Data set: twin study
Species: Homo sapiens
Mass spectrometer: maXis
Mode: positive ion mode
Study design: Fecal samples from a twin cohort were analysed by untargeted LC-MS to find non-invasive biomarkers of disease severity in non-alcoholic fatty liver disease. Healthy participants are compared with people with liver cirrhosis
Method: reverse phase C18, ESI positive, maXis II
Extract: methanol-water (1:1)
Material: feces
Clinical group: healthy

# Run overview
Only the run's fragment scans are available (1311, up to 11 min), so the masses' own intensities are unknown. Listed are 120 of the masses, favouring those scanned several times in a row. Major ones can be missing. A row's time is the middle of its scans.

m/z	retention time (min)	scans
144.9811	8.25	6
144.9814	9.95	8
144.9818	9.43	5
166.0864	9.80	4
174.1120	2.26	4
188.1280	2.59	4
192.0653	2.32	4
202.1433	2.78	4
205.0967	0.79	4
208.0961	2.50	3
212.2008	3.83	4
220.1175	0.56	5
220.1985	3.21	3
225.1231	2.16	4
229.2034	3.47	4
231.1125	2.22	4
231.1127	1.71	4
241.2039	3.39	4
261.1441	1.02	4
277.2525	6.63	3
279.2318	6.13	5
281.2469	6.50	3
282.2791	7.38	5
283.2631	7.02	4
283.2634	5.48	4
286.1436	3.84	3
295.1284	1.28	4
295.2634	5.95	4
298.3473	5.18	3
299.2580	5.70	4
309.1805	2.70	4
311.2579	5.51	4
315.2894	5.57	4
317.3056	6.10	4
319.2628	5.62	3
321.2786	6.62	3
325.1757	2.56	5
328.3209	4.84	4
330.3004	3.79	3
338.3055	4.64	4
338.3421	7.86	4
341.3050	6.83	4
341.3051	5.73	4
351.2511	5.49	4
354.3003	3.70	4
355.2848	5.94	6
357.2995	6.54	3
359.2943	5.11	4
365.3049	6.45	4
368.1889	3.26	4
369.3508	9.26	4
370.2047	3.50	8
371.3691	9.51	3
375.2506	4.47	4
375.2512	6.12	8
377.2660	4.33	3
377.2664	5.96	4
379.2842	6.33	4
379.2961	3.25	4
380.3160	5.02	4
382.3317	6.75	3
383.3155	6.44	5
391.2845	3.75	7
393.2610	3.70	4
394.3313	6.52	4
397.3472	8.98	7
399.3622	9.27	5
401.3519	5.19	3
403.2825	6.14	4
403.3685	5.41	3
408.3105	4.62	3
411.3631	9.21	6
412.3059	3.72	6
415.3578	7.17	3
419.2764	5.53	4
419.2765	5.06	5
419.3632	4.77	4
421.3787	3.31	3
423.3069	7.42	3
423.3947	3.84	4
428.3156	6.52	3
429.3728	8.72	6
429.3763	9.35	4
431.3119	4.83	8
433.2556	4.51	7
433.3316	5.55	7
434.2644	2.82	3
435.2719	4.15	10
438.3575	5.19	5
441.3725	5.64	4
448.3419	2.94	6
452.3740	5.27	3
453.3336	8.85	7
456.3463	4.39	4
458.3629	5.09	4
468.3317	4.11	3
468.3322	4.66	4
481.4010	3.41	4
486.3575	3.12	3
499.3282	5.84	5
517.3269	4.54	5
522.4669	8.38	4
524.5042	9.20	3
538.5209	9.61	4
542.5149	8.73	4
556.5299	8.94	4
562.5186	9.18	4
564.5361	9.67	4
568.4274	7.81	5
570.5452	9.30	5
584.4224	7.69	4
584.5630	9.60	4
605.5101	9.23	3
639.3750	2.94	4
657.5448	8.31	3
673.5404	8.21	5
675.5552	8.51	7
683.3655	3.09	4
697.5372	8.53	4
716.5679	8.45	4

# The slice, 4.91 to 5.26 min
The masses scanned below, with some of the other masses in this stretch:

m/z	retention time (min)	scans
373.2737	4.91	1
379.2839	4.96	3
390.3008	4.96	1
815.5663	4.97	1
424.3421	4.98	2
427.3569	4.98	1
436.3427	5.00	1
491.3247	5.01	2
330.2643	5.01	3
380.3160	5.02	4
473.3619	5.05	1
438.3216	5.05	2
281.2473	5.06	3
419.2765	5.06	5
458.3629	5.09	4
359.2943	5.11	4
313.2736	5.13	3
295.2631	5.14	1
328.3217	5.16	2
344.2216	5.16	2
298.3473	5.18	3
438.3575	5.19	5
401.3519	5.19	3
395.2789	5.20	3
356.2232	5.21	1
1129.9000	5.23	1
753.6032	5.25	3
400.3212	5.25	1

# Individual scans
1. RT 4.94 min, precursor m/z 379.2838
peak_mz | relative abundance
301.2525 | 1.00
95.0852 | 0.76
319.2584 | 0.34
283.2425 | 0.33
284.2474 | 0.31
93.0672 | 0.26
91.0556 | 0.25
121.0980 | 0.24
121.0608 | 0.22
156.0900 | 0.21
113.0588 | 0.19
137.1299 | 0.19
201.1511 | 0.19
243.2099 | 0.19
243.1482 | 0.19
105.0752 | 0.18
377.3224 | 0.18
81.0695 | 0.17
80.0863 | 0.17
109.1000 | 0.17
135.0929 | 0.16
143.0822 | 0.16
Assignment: Composition C23H39O4+; not identified further. Some main peaks are unassigned, so the spectrum may be mixed.

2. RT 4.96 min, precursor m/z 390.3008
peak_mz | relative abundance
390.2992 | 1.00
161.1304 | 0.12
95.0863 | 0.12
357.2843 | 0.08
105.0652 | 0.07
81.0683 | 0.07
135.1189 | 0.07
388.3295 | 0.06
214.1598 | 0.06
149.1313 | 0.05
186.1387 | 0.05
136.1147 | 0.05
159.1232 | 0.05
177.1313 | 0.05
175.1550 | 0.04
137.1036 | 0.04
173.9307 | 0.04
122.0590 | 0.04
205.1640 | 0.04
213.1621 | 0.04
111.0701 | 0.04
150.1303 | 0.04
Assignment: Ion formula probably C24H40NO3+. This scan alone may not settle the call.

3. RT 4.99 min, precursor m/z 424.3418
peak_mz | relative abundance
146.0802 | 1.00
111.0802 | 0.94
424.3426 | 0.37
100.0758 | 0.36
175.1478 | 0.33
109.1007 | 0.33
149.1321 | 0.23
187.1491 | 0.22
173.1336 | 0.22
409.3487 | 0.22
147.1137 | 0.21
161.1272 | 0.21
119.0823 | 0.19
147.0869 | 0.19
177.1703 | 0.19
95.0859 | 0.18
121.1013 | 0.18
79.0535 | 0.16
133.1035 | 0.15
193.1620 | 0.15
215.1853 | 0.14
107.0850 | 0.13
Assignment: Ion formula probably C25H46NO4+.
Peaks: 79.0535 C6H7+ | 95.0859 C7H11+ | 100.0758 C5H10NO+ | 107.0850 C8H11+ | 109.1007 C8H13+ | 111.0802 C7H11O+ | 121.1013 C9H13+ | 146.0802 C6H12NO3+ | 149.1321 C11H17+ | 175.1478 C13H19+ | 424.3426 C25H46NO4+ precursor

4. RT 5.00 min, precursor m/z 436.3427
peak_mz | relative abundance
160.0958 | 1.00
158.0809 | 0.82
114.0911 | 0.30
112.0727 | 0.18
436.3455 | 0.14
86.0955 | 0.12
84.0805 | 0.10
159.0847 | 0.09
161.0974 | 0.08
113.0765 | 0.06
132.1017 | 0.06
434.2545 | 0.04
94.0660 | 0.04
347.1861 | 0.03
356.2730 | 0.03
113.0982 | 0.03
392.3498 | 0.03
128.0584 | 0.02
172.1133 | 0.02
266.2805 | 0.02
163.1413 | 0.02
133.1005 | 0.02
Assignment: Ion formula probably C26H46NO4+.
Peaks: 84.0805 C5H10N+ | 86.0955 C5H12N+ | 114.0911 C6H12NO+ | 132.1017 C6H14NO2+ | 158.0809 C7H12NO3+ | 160.0958 C7H14NO3+ | 436.3455 C26H46NO4+ precursor

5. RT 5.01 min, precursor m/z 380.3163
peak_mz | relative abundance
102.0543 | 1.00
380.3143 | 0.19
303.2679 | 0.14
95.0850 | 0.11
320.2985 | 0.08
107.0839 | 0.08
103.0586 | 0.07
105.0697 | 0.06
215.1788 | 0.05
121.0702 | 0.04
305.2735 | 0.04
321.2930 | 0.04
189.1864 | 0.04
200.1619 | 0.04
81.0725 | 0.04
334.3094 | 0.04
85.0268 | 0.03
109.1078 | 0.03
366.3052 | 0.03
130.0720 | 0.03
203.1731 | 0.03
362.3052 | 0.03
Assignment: Likely formula C23H41NO3 ([M+H]+, ion C23H42NO3+).
Peaks: 95.0850 C7H11+ | 102.0543 C4H8NO2+ | 105.0697 C8H9+ | 107.0839 C8H11+ | 303.2679 C21H35O+ loss of C2H7NO2 | 380.3143 C23H42NO3+ precursor

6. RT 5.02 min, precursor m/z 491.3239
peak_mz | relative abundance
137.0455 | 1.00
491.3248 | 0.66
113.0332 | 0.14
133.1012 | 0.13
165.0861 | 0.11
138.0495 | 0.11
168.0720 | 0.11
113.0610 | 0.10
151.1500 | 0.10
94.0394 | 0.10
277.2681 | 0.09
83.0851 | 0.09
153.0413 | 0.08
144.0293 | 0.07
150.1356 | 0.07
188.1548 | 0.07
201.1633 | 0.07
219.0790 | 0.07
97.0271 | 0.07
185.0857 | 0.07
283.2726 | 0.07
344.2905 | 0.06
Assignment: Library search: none. No formula scored well. Low-mass fragments fit 144.0293 C5H6NO4+, 133.1012 C10H13+, 113.0332 C4H5N2O2+, 83.0851 C6H11+.

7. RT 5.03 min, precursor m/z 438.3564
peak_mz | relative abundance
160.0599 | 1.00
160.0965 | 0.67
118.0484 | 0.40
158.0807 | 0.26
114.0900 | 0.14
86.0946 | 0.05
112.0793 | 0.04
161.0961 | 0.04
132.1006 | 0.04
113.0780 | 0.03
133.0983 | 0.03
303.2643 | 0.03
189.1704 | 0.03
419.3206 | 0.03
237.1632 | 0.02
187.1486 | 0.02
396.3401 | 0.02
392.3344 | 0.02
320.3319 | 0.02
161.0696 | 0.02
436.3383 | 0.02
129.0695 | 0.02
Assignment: Likely formula C26H47NO4 ([M+H]+, ion C26H48NO4+). This scan alone may not settle the call.
Peaks: 114.0900 C6H12NO+ | 118.0484 C4H8NO3+ | 158.0807 C7H12NO3+ | 160.0599 C6H10NO4+ | 160.0965 C7H14NO3+

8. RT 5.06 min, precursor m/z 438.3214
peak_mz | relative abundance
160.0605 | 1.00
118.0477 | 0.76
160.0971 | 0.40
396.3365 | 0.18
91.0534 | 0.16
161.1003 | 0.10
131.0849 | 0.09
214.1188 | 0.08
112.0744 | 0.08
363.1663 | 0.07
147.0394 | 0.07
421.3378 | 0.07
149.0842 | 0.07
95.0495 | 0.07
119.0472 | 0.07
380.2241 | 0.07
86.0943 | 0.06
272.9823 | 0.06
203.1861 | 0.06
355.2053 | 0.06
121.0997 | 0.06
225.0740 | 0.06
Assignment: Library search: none. No formula scored well. Low-mass fragments fit 131.0849 C10H11+, 95.0495 C6H7O+, 91.0534 C7H7+. Possible markers: 91.0534 (benzyl or tropylium).

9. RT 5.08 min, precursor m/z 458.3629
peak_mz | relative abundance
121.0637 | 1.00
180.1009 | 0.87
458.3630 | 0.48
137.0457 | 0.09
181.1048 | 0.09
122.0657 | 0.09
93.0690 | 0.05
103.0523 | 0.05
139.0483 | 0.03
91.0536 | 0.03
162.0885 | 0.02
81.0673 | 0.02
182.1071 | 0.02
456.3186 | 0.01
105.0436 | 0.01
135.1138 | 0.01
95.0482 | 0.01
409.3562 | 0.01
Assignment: Ion formula probably C29H48NO3+. This scan alone may not settle the call.
Peaks: 93.0690 C7H9+ | 121.0637 C8H9O+ | 180.1009 C10H14NO2+ | 458.3630 C29H48NO3+ precursor

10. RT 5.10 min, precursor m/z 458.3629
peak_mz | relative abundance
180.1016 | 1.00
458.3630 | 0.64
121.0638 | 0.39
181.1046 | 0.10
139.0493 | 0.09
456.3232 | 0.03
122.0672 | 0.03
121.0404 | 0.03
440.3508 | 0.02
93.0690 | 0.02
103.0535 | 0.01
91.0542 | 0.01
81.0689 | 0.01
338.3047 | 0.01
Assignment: Ion formula probably C29H48NO3+. This scan alone may not settle the call.
Peaks: 121.0638 C8H9O+ | 180.1016 C10H14NO2+ | 458.3630 C29H48NO3+ precursor

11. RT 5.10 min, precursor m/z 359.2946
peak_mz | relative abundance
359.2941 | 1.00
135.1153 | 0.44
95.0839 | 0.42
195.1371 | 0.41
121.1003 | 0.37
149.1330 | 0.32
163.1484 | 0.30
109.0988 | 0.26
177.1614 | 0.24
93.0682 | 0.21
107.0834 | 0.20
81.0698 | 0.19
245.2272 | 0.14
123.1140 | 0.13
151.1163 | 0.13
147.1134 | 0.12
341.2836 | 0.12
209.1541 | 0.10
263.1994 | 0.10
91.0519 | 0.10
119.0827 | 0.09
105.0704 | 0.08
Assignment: Composition C24H39O2+; not identified further. This scan alone may not settle the call.

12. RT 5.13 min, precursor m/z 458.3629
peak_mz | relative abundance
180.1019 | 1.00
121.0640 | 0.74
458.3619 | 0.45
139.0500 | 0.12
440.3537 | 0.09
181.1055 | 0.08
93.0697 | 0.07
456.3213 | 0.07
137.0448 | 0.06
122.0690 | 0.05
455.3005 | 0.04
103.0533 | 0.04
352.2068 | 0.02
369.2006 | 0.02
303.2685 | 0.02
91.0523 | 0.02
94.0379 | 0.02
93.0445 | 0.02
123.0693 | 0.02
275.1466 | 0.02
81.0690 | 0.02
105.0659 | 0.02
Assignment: Ion formula probably C29H48NO3+. This scan alone may not settle the call.
Peaks: 93.0697 C7H9+ | 121.0640 C8H9O+ | 180.1019 C10H14NO2+ | 458.3619 C29H48NO3+ precursor

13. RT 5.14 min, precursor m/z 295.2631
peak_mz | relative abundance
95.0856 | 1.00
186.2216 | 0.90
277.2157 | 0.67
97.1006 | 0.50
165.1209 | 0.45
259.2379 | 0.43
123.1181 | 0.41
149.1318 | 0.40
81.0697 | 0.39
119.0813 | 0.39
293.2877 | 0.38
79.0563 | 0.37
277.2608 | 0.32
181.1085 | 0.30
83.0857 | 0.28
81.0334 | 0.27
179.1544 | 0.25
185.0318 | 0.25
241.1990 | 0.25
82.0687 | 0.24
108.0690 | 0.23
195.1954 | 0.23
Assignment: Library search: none. No formula scored well. Low-mass fragments fit 149.1318 C11H17+, 97.1006 C7H13+, 95.0856 C7H11+, 83.0857 C6H11+, 81.0697 C6H9+.

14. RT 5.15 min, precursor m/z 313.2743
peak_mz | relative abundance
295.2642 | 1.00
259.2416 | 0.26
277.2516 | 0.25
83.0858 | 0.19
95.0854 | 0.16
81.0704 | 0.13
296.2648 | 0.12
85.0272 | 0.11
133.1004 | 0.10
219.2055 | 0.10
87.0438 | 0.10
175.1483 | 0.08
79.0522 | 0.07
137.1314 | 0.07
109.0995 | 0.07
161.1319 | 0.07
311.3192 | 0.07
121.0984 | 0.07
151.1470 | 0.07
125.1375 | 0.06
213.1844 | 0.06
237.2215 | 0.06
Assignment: Likely formula C19H36O3 ([M+H]+, ion C19H37O3+).
Peaks: 81.0704 C6H9+ | 83.0858 C6H11+ | 85.0272 C4H5O2+ | 87.0438 C4H7O2+ | 95.0854 C7H11+ | 109.0995 C8H13+ | 133.1004 C10H13+ | 137.1314 C10H17+ loss of C9H20O3 | 151.1470 C11H19+ loss of C8H18O3 | 161.1319 C12H17+ | 213.1844 C13H25O2+ loss of C6H12O | 237.2215 C16H29O+ loss of C3H8O2 | 259.2416 C19H31+ loss of 3 H2O | 277.2516 C19H33O+ loss of 2 H2O

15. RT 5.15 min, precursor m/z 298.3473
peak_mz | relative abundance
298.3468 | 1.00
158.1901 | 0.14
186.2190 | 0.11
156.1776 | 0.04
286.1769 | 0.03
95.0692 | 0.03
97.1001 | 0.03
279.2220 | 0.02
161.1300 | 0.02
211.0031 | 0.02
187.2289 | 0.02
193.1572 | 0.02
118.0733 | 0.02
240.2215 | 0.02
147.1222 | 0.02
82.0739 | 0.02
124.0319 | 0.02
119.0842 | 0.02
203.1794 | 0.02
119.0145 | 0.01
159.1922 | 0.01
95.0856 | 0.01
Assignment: Composition C20H44N+; not identified further.

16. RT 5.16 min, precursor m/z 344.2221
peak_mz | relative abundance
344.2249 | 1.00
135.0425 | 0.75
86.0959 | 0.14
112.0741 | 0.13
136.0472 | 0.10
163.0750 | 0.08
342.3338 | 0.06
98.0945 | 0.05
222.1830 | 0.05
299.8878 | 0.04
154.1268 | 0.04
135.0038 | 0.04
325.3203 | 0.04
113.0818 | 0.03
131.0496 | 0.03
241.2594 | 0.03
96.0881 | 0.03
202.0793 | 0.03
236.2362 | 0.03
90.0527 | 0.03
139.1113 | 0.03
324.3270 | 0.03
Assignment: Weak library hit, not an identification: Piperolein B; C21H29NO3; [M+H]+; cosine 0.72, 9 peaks. Formula candidates: C21H30NO3+, score 0.67. The first would be C21H29NO3 as [M+H]+. Under C21H30NO3+: assigned product ions: 222.1830 C14H24NO+, 163.0750 C10H11O2+, 135.0425 C8H7O2+, 131.0496 C9H7O+, 112.0741 C6H10NO+, 86.0959 C5H12N+.

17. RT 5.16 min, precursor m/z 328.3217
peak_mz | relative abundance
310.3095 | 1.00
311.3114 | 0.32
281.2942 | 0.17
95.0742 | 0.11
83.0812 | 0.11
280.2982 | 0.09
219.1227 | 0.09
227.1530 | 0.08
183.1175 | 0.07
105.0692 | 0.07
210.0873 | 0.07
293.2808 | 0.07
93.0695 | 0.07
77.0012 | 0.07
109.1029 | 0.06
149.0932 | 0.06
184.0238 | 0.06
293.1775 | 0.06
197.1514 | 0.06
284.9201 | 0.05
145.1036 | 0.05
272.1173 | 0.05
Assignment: Likely formula C20H41NO2 ([M+H]+, ion C20H42NO2+).
Possible structures for C20H41NO2 [M+H]+ (probability): 0.14 N,N-Dimethylsphingosine, CCCCCCCCCCCCCC=CC(O)C(CO)N(C)C | 0.05 NAE 18:0, CCCCCCCCCCCCCCCCCC(=O)NCCO | 0.81 none of these
Peaks: 93.0695 C7H9+ | 105.0692 C8H9+ | 280.2982 C19H38N+ loss of CH4O2 | 293.2808 C20H37O+ loss of H2O + NH3 | 310.3095 C20H40NO+ loss of H2O

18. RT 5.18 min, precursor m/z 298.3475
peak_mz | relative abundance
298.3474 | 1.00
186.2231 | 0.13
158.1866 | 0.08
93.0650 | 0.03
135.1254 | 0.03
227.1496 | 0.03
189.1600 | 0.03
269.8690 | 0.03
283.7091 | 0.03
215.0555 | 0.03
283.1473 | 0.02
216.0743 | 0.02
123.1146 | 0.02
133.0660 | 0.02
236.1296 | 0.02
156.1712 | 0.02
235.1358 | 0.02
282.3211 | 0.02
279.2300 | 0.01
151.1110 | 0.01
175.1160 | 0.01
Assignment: Ion formula probably C20H44N+. This scan alone may not settle the call.

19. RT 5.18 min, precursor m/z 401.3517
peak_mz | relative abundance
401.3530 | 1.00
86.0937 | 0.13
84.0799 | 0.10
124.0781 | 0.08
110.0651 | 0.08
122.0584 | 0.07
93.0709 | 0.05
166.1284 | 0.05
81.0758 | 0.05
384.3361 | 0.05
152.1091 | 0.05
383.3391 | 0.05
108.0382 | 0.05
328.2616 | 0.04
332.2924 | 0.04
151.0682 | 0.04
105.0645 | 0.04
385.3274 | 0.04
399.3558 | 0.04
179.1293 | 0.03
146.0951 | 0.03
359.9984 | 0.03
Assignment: Ion formula probably C26H45N2O+. This scan alone may not settle the call.

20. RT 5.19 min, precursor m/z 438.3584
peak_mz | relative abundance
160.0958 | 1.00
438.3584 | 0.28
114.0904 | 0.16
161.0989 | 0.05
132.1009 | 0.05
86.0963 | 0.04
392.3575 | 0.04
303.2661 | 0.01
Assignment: Likely formula C26H47NO4 ([M+H]+, ion C26H48NO4+).
Peaks: 114.0904 C6H12NO+ | 132.1009 C6H14NO2+ | 160.0958 C7H14NO3+

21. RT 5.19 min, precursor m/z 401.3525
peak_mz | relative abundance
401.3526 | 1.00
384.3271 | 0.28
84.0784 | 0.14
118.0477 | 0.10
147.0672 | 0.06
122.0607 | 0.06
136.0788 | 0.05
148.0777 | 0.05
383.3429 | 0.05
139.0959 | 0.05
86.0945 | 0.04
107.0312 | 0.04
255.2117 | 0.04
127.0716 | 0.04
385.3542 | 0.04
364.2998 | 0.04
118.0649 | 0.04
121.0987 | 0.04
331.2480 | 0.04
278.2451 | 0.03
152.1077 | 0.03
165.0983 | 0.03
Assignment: Ion formula probably C26H45N2O+.

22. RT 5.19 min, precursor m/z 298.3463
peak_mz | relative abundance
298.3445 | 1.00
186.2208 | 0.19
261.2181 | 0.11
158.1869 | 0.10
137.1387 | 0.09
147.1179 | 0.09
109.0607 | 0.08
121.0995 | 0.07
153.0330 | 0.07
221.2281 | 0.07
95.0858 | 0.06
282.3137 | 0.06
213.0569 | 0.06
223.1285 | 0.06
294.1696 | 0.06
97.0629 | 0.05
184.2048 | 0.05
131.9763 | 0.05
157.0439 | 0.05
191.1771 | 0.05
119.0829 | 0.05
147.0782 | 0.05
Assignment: Ion formula probably C20H44N+.

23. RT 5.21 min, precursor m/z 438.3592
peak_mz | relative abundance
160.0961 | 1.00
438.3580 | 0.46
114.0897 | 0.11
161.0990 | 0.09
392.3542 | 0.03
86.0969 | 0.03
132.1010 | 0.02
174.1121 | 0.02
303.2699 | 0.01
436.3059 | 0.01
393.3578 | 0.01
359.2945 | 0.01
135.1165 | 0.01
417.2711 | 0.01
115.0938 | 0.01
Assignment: Likely formula C26H47NO4 ([M+H]+, ion C26H48NO4+).
Peaks: 114.0897 C6H12NO+ | 160.0961 C7H14NO3+ | 438.3580 C26H48NO4+ precursor

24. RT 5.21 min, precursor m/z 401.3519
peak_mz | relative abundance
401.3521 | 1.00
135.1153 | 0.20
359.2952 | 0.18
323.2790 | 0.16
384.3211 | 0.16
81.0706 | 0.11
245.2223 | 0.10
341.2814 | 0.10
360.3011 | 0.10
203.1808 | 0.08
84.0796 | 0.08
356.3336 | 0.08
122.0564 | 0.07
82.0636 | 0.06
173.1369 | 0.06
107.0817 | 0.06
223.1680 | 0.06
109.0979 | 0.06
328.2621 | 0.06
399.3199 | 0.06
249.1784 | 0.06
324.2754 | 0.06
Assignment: Ion formula probably C26H45N2O+. This scan alone may not settle the call.

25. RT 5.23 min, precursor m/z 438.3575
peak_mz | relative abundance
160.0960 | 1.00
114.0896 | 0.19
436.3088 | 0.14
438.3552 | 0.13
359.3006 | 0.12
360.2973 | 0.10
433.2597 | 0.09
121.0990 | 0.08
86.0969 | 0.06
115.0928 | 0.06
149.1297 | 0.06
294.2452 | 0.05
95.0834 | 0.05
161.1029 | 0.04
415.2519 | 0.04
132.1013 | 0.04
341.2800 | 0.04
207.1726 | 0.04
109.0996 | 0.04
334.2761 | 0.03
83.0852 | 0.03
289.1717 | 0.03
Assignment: Likely formula C26H47NO4 ([M+H]+, ion C26H48NO4+). This scan alone may not settle the call.
Peaks: 86.0969 C5H12N+ | 160.0960 C7H14NO3+ | 438.3552 C26H48NO4+ precursor

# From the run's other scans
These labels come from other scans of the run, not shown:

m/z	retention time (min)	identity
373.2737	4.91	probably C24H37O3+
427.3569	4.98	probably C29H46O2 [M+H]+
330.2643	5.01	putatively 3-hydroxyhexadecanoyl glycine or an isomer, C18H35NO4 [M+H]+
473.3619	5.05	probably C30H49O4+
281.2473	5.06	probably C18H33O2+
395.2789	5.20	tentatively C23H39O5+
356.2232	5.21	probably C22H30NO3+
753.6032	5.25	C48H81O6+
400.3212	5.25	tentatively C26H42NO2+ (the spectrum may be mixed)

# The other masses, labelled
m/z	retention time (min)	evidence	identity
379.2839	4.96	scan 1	probably C23H39O4+ (the spectrum may be mixed)
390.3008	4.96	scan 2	tentatively C24H40NO3+
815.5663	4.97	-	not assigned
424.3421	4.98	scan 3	tentatively C25H46NO4+
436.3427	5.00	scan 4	tentatively C26H46NO4+
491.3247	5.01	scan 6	not assigned
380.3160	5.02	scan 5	probably C23H41NO3 [M+H]+
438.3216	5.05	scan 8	not assigned
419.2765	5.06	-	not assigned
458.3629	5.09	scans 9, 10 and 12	tentatively C29H48NO3+
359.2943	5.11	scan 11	probably C24H39O2+
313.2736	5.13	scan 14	probably C19H36O3 [M+H]+
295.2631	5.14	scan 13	not assigned
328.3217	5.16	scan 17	probably C20H41NO2 [M+H]+
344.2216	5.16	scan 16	not assigned
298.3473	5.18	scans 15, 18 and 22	probably C20H44N+
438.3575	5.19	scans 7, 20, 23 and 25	probably C26H47NO4 [M+H]+
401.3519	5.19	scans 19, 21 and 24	tentatively C26H45N2O+
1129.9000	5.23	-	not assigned